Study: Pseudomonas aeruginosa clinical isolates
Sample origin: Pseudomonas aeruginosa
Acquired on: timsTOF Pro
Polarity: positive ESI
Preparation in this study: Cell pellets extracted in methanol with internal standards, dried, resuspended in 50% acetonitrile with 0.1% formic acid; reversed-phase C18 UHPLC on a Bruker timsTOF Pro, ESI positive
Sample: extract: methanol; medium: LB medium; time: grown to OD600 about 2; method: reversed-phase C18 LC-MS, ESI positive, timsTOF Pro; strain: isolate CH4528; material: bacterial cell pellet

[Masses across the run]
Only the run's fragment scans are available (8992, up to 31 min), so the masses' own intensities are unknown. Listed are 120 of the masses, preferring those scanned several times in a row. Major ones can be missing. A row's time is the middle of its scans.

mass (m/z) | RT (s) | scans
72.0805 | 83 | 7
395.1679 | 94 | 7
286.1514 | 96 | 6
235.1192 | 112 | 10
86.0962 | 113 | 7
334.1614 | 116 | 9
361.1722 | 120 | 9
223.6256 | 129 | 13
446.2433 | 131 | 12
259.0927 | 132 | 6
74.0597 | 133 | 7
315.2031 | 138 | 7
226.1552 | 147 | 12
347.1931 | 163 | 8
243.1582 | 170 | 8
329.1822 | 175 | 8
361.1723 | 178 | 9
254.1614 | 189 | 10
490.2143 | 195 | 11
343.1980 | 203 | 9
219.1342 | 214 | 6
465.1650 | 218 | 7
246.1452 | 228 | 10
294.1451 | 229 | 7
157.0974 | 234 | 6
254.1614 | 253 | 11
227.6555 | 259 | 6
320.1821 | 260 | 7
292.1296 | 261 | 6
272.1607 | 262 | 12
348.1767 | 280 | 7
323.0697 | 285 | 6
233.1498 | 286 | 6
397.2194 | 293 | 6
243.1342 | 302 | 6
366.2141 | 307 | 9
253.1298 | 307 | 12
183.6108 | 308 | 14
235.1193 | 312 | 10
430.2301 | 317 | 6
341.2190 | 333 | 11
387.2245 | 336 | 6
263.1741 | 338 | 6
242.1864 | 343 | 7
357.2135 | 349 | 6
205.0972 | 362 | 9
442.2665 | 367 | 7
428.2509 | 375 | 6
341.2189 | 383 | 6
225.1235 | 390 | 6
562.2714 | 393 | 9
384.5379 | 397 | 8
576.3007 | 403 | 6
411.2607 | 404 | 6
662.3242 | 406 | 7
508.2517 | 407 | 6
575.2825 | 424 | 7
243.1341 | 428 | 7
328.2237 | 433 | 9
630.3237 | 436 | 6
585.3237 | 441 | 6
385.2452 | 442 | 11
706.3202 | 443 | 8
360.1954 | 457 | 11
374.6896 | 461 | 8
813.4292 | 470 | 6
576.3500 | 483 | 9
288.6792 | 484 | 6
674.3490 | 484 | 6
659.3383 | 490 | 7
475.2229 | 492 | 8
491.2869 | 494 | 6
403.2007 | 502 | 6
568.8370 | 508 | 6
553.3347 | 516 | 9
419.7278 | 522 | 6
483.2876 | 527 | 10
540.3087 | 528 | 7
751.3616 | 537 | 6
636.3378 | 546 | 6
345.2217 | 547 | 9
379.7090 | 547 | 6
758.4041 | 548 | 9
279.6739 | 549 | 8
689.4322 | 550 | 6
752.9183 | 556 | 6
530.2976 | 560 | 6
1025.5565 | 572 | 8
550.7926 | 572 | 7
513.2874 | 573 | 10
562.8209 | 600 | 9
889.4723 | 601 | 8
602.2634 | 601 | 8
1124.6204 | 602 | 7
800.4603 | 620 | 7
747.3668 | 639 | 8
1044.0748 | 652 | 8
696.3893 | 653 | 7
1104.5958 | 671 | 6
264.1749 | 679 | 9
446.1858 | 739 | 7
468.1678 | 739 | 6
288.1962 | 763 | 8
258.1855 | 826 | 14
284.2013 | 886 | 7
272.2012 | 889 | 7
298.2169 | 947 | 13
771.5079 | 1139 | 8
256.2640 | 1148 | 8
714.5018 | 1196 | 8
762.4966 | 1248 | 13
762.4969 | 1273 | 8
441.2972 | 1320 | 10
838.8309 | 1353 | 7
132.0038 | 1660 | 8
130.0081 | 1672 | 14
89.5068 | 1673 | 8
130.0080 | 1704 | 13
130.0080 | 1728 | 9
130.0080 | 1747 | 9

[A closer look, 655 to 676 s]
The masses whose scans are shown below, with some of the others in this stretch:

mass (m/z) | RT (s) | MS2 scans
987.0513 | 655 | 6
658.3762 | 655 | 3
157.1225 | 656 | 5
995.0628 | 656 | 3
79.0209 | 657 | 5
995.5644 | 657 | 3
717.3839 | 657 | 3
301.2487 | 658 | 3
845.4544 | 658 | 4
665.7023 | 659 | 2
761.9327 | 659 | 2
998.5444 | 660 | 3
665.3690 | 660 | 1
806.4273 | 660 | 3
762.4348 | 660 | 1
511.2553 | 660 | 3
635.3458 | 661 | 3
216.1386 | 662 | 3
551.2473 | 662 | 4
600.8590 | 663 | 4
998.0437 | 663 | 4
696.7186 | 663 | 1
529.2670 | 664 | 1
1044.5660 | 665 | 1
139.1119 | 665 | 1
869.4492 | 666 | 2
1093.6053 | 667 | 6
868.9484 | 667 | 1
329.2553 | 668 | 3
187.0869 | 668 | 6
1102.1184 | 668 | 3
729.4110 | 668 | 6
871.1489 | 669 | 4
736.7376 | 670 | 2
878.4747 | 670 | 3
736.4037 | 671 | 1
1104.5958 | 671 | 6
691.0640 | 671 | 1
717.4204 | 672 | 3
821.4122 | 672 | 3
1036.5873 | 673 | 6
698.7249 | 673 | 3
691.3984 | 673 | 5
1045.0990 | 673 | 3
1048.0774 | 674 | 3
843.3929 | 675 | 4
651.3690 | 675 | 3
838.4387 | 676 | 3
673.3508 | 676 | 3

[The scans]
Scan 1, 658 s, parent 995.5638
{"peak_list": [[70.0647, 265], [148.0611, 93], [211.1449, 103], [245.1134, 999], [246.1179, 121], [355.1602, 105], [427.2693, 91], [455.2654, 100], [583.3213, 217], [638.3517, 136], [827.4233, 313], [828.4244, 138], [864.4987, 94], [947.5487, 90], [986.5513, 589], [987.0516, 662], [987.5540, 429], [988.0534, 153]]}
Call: Low-mass fragments fit 70.0647 C4H8N+. Possible markers: 70.0647 (proline immonium).

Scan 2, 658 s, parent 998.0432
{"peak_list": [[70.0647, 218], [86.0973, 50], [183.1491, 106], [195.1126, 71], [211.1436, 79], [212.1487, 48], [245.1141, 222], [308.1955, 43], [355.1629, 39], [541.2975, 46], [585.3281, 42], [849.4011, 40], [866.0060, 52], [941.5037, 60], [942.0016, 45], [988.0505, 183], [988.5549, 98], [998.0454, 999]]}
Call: Low-mass fragments fit 70.0647 C4H8N+. Possible markers: 70.0647 (proline immonium).

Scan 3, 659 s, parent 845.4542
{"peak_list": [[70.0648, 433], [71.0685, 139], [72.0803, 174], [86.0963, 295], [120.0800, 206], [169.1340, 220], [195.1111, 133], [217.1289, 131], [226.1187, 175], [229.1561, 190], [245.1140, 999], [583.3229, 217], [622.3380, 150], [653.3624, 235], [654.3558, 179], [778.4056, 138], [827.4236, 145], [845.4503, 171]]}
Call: Low-mass fragments fit 169.1340 C9H17N2O+, 86.0963 C5H12N+, 72.0803 C4H10N+, 70.0648 C4H8N+. Possible markers: 86.0963 (leucine or isoleucine immonium), 70.0648 (proline immonium).

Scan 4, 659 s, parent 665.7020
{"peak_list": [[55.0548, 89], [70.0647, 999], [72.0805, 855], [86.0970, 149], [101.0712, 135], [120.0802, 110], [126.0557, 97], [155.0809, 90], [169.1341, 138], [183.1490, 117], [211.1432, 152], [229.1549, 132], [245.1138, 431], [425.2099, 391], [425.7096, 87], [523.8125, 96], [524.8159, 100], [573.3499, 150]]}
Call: Low-mass fragments fit 169.1341 C9H17N2O+, 126.0557 C6H8NO2+, 101.0712 C4H9N2O+, 86.0970 C5H12N+, 72.0805 C4H10N+, 70.0647 C4H8N+, 55.0548 C4H7+. Possible markers: 70.0647 (proline immonium).

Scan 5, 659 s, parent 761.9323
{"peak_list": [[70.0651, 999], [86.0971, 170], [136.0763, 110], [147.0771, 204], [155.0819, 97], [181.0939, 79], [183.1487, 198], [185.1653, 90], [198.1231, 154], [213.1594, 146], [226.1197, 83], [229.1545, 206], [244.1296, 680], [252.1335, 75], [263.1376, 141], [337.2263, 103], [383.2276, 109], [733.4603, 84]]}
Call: Low-mass fragments fit 155.0819 C7H11N2O2+, 147.0771 C5H11N2O3+, 136.0763 C8H10NO+, 86.0971 C5H12N+, 70.0651 C4H8N+. Possible markers: 86.0971 (leucine or isoleucine immonium), 70.0651 (proline immonium).

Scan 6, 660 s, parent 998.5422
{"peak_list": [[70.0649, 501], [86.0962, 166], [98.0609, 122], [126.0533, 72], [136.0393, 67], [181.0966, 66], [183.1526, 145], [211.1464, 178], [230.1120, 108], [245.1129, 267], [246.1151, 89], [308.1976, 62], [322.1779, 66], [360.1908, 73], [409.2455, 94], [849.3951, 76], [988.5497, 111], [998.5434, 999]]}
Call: Low-mass fragments fit 86.0962 C5H12N+, 70.0649 C4H8N+. Possible markers: 86.0962 (leucine or isoleucine immonium), 70.0649 (proline immonium).

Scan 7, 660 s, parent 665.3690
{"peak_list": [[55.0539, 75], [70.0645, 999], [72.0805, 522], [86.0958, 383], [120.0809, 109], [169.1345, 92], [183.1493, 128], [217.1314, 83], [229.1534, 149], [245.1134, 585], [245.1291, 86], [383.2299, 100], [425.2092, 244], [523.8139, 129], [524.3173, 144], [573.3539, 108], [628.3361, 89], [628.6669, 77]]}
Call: Low-mass fragments fit 120.0809 C8H10N+, 72.0805 C4H10N+, 55.0539 C4H7+.

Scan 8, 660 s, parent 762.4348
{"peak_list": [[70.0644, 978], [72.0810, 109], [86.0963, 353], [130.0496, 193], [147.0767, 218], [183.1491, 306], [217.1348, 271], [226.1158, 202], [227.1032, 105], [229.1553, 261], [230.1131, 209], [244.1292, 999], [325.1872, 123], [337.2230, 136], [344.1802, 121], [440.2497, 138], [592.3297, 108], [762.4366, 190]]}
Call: Low-mass fragments fit 147.0767 C5H11N2O3+, 130.0496 C5H8NO3+, 86.0963 C5H12N+, 72.0810 C4H10N+. Possible markers: 86.0963 (leucine or isoleucine immonium).

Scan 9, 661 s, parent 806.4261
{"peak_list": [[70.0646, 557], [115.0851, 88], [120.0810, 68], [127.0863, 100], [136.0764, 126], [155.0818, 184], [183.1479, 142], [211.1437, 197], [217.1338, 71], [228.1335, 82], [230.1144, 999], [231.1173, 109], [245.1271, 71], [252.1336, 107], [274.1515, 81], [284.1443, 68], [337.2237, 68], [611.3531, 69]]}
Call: Best ion formula, uncertain: C45H56N7O7+. This scan alone may not settle the call.
Peak assignments: 70.0646 = C4H8N+ | 120.0810 = C8H10N+ | 127.0863 = C6H11N2O+ | 136.0764 = C8H10NO+ | 155.0818 = C7H11N2O2+ | 211.1437 = C11H19N2O2+ | 217.1338 = C13H17N2O+ | 274.1515 = C10H20N5O4+ | 284.1443 = C21H18N+

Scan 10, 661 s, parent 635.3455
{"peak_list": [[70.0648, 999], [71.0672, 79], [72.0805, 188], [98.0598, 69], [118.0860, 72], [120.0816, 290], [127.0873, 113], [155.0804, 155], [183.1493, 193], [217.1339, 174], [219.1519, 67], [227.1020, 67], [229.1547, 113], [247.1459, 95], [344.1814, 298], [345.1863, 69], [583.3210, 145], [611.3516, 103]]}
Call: Low-mass fragments fit 127.0873 C6H11N2O+, 118.0860 C5H12NO2+, 98.0598 C5H8NO+, 72.0805 C4H10N+, 70.0648 C4H8N+. Possible markers: 70.0648 (proline immonium).

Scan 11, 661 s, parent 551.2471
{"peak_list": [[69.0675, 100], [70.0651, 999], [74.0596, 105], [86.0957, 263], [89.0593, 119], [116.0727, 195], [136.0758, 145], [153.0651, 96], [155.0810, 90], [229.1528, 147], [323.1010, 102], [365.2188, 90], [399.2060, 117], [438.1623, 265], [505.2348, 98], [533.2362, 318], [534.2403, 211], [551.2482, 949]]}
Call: Best ion formula, uncertain: C24H35N6O9+. This spectrum alone may not be enough to confirm it.
Structure candidates for C24H34N6O9 [M+H]+, most likely first: CC(NC(=O)C1CCCN1C(=O)C(CC(N)=O)NC(=O)C(Cc1ccc(O)cc1)NC(=O)C(N)CO)C(=O)O (in silico), p=10% | not listed, p=90%
Peak assignments: 70.0651 = C4H8N+ | 74.0596 = C3H8NO+ | 86.0957 = C5H12N+ | 89.0593 = C4H9O2+ | 136.0758 = C8H10NO+ | 153.0651 = C7H9N2O2+ | 155.0810 = C7H11N2O2+ | 323.1010 = C15H17NO7+• | 438.1623 = C18H24N5O8+ | 533.2362 = C24H33N6O8+ | 551.2482 = C24H35N6O9+ (precursor)

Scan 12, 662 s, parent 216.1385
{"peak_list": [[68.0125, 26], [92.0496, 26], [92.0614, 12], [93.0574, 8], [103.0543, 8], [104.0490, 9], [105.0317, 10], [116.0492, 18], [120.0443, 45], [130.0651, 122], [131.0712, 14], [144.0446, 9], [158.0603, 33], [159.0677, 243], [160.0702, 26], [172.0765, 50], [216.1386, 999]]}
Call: C14H18NO+; most likely C14H17NO as [M+H]+. No structure assigned. Class: Quinolines and derivatives.
Peak assignments: 68.0125 = C3H2NO+ | 92.0496 = C6H6N+ | 116.0492 = C8H6N+ | 120.0443 = C7H6NO+ | 130.0651 = C9H8N+ | 158.0603 = C10H8NO+ | 159.0677 = C10H9NO+• | 172.0765 = C11H10NO+ | 216.1386 = C14H18NO+ (precursor)

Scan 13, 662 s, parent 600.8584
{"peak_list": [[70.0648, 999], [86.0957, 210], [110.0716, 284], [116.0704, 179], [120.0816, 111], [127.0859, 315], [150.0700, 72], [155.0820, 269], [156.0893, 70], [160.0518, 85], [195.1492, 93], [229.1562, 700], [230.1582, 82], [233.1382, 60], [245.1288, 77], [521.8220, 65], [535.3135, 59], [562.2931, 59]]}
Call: Low-mass fragments fit 155.0820 C7H11N2O2+, 116.0704 C5H10NO2+, 110.0716 C5H8N3+, 70.0648 C4H8N+. Possible markers: 110.0716 (histidine immonium), 70.0648 (proline immonium).

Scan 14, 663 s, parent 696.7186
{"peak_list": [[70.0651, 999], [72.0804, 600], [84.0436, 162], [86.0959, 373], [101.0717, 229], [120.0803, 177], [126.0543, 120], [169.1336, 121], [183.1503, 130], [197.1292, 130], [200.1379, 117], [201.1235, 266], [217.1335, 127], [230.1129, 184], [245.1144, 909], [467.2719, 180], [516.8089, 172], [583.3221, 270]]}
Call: Low-mass fragments fit 169.1336 C9H17N2O+, 120.0803 C8H10N+, 101.0717 C4H9N2O+, 86.0959 C5H12N+, 72.0804 C4H10N+, 70.0651 C4H8N+. Possible markers: 120.0803 (phenylalanine immonium), 86.0959 (leucine or isoleucine immonium), 70.0651 (proline immonium).

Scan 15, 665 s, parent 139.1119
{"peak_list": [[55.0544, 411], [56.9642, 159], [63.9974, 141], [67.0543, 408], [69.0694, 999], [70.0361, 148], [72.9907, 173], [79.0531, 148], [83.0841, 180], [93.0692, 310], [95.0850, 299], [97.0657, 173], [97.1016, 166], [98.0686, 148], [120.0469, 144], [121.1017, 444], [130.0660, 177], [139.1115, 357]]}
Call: Ion formula C9H15O+; adduct and structure open.
Structure candidates for C9H14O [M+H]+, most likely first: CC(=O)C1CC=C(C)CC1, p=25% | not listed, p=75%
Peak assignments: 55.0544 = C4H7+ | 67.0543 = C5H7+ | 69.0694 = C5H9+ | 93.0692 = C7H9+ | 95.0850 = C7H11+ | 97.0657 = C6H9O+ | 97.1016 = C7H13+ | 121.1017 = C9H13+ | 139.1115 = C9H15O+ (precursor)

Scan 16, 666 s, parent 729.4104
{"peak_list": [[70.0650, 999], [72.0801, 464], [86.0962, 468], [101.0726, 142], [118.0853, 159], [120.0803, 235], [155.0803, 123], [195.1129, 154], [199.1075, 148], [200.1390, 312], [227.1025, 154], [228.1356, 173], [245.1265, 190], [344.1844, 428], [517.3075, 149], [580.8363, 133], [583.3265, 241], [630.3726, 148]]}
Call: Low-mass fragments fit 120.0803 C8H10N+, 86.0962 C5H12N+, 70.0650 C4H8N+. Possible markers: 120.0803 (phenylalanine immonium), 86.0962 (leucine or isoleucine immonium), 70.0650 (proline immonium).

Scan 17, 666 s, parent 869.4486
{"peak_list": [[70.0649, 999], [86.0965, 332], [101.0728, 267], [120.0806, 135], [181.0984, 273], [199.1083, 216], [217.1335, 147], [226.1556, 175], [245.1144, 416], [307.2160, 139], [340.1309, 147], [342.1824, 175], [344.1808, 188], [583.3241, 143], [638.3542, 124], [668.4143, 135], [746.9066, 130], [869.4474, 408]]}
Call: Low-mass fragments fit 120.0806 C8H10N+, 86.0965 C5H12N+, 70.0649 C4H8N+. Possible markers: 86.0965 (leucine or isoleucine immonium), 70.0649 (proline immonium).

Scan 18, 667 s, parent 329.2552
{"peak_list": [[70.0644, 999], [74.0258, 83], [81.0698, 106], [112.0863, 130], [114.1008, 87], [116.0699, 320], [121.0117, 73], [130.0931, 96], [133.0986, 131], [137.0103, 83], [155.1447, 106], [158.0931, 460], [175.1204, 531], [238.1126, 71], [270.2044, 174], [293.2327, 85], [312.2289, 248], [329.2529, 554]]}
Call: Neutral losses: NH3 to 312.2289. Low-mass fragments fit 81.0698 C6H9+.

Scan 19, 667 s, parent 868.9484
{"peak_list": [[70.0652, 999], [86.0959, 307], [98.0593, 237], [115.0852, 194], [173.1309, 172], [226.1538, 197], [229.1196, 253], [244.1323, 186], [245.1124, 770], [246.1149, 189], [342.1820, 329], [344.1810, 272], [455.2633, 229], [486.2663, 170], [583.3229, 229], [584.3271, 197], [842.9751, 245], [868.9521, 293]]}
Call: Low-mass fragments fit 86.0959 C5H12N+, 70.0652 C4H8N+. Possible markers: 86.0959 (leucine or isoleucine immonium), 70.0652 (proline immonium).

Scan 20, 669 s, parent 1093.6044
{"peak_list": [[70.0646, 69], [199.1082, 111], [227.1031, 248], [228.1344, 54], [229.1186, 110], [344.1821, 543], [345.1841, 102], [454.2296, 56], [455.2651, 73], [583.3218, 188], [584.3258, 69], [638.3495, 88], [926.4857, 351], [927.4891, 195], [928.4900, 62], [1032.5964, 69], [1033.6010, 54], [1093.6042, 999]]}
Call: Low-mass fragments fit 70.0646 C4H8N+.

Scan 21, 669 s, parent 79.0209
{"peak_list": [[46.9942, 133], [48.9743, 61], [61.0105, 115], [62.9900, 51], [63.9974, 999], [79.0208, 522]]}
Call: [M+H]+ of C2H6OS, probably Dimethyl sulfoxide, C[S+](C)[O-].
Structure candidates for C2H6OS [M+H]+, most likely first: Dimethyl sulfoxide, C[S+](C)[O-], p=78% | not listed, p=22%
Peak assignments: 46.9942 = CH3S+ | 48.9743 = HOS+ | 61.0105 = C2H5S+ | 62.9900 = CH3OS+ | 79.0208 = C2H7OS+ (precursor)

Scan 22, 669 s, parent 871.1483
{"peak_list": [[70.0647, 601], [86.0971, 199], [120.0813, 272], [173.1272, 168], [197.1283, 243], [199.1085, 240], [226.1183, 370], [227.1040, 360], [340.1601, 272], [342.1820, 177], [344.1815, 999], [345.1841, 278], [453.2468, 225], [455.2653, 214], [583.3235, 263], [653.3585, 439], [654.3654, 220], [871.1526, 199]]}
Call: Low-mass fragments fit 120.0813 C8H10N+, 86.0971 C5H12N+, 70.0647 C4H8N+. Possible markers: 120.0813 (phenylalanine immonium), 86.0971 (leucine or isoleucine immonium), 70.0647 (proline immonium).

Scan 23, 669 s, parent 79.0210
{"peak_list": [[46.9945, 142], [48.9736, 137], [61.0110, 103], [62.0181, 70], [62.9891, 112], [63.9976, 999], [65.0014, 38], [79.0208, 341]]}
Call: [M+H]+ of C2H6OS, probably Dimethyl sulfoxide, C[S+](C)[O-].
Structure candidates for C2H6OS [M+H]+, most likely first: Dimethyl sulfoxide, C[S+](C)[O-], p=78% | not listed, p=22%
Peak assignments: 46.9945 = CH3S+ | 48.9736 = HOS+ | 61.0110 = C2H5S+ | 62.9891 = CH3OS+ | 79.0208 = C2H7OS+ (precursor)

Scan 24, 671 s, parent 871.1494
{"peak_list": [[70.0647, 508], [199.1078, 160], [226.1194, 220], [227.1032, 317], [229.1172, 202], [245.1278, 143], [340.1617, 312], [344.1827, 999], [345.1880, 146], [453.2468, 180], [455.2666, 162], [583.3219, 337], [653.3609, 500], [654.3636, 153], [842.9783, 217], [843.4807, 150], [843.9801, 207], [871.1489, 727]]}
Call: Low-mass fragments fit 70.0647 C4H8N+. Possible markers: 70.0647 (proline immonium).

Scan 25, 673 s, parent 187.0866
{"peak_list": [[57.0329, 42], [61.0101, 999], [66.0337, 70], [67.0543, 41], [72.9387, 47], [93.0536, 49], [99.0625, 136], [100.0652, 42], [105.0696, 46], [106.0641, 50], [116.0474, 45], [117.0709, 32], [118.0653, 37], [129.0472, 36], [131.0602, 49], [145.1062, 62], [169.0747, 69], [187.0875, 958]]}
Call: Best ion formula, uncertain: C11H11N2O+. This scan alone may not settle the call. Much of the strong signal is not assigned to this ion.

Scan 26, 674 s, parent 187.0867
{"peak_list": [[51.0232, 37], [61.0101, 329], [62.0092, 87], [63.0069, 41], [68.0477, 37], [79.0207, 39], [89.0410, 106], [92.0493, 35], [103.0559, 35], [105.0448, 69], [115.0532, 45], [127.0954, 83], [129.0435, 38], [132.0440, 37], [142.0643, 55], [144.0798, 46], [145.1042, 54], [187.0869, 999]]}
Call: Best ion formula, uncertain: C11H11N2O+. This scan alone may not settle the call.

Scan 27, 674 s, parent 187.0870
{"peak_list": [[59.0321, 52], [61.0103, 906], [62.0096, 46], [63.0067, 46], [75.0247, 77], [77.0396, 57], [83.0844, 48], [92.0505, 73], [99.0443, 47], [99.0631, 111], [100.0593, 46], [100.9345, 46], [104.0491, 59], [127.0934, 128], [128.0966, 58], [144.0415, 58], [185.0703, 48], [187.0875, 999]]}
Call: Best ion formula, uncertain: C11H11N2O+. Much of the strong signal is not assigned to this ion.

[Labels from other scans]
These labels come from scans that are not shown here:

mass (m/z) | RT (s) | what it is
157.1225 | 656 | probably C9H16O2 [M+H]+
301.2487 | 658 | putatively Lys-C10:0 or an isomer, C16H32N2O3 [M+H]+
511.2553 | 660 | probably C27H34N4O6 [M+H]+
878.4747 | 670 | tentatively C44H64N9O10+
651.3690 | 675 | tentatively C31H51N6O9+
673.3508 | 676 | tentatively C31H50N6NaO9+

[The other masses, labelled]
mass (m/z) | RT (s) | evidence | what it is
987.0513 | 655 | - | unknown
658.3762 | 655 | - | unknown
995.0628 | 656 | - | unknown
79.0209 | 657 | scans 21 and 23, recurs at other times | likely Dimethyl sulfoxide, C2H6OS [M+H]+, usually a lab contaminant (perhaps background, or a peak's tail)
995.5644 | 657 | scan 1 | unknown
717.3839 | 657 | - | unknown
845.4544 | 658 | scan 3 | unknown
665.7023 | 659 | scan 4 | unknown
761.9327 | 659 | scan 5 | unknown
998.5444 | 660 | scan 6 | unknown
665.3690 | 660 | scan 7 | unknown
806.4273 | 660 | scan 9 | tentatively C45H56N7O7+
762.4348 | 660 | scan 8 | unknown
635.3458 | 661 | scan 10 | unknown
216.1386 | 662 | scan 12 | probably C14H17NO [M+H]+
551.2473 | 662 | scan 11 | tentatively C24H35N6O9+
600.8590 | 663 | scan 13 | unknown
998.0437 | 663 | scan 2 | unknown
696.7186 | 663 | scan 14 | unknown
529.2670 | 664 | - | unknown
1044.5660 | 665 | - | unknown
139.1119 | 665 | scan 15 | C9H15O+
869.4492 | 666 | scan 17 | unknown
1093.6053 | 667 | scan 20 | unknown
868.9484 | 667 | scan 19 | unknown
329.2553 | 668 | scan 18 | unknown
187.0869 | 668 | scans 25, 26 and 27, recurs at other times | tentatively C11H11N2O+ (the spectrum may be mixed) (perhaps background, or a peak's tail)
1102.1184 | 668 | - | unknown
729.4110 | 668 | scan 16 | unknown
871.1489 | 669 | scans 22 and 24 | unknown
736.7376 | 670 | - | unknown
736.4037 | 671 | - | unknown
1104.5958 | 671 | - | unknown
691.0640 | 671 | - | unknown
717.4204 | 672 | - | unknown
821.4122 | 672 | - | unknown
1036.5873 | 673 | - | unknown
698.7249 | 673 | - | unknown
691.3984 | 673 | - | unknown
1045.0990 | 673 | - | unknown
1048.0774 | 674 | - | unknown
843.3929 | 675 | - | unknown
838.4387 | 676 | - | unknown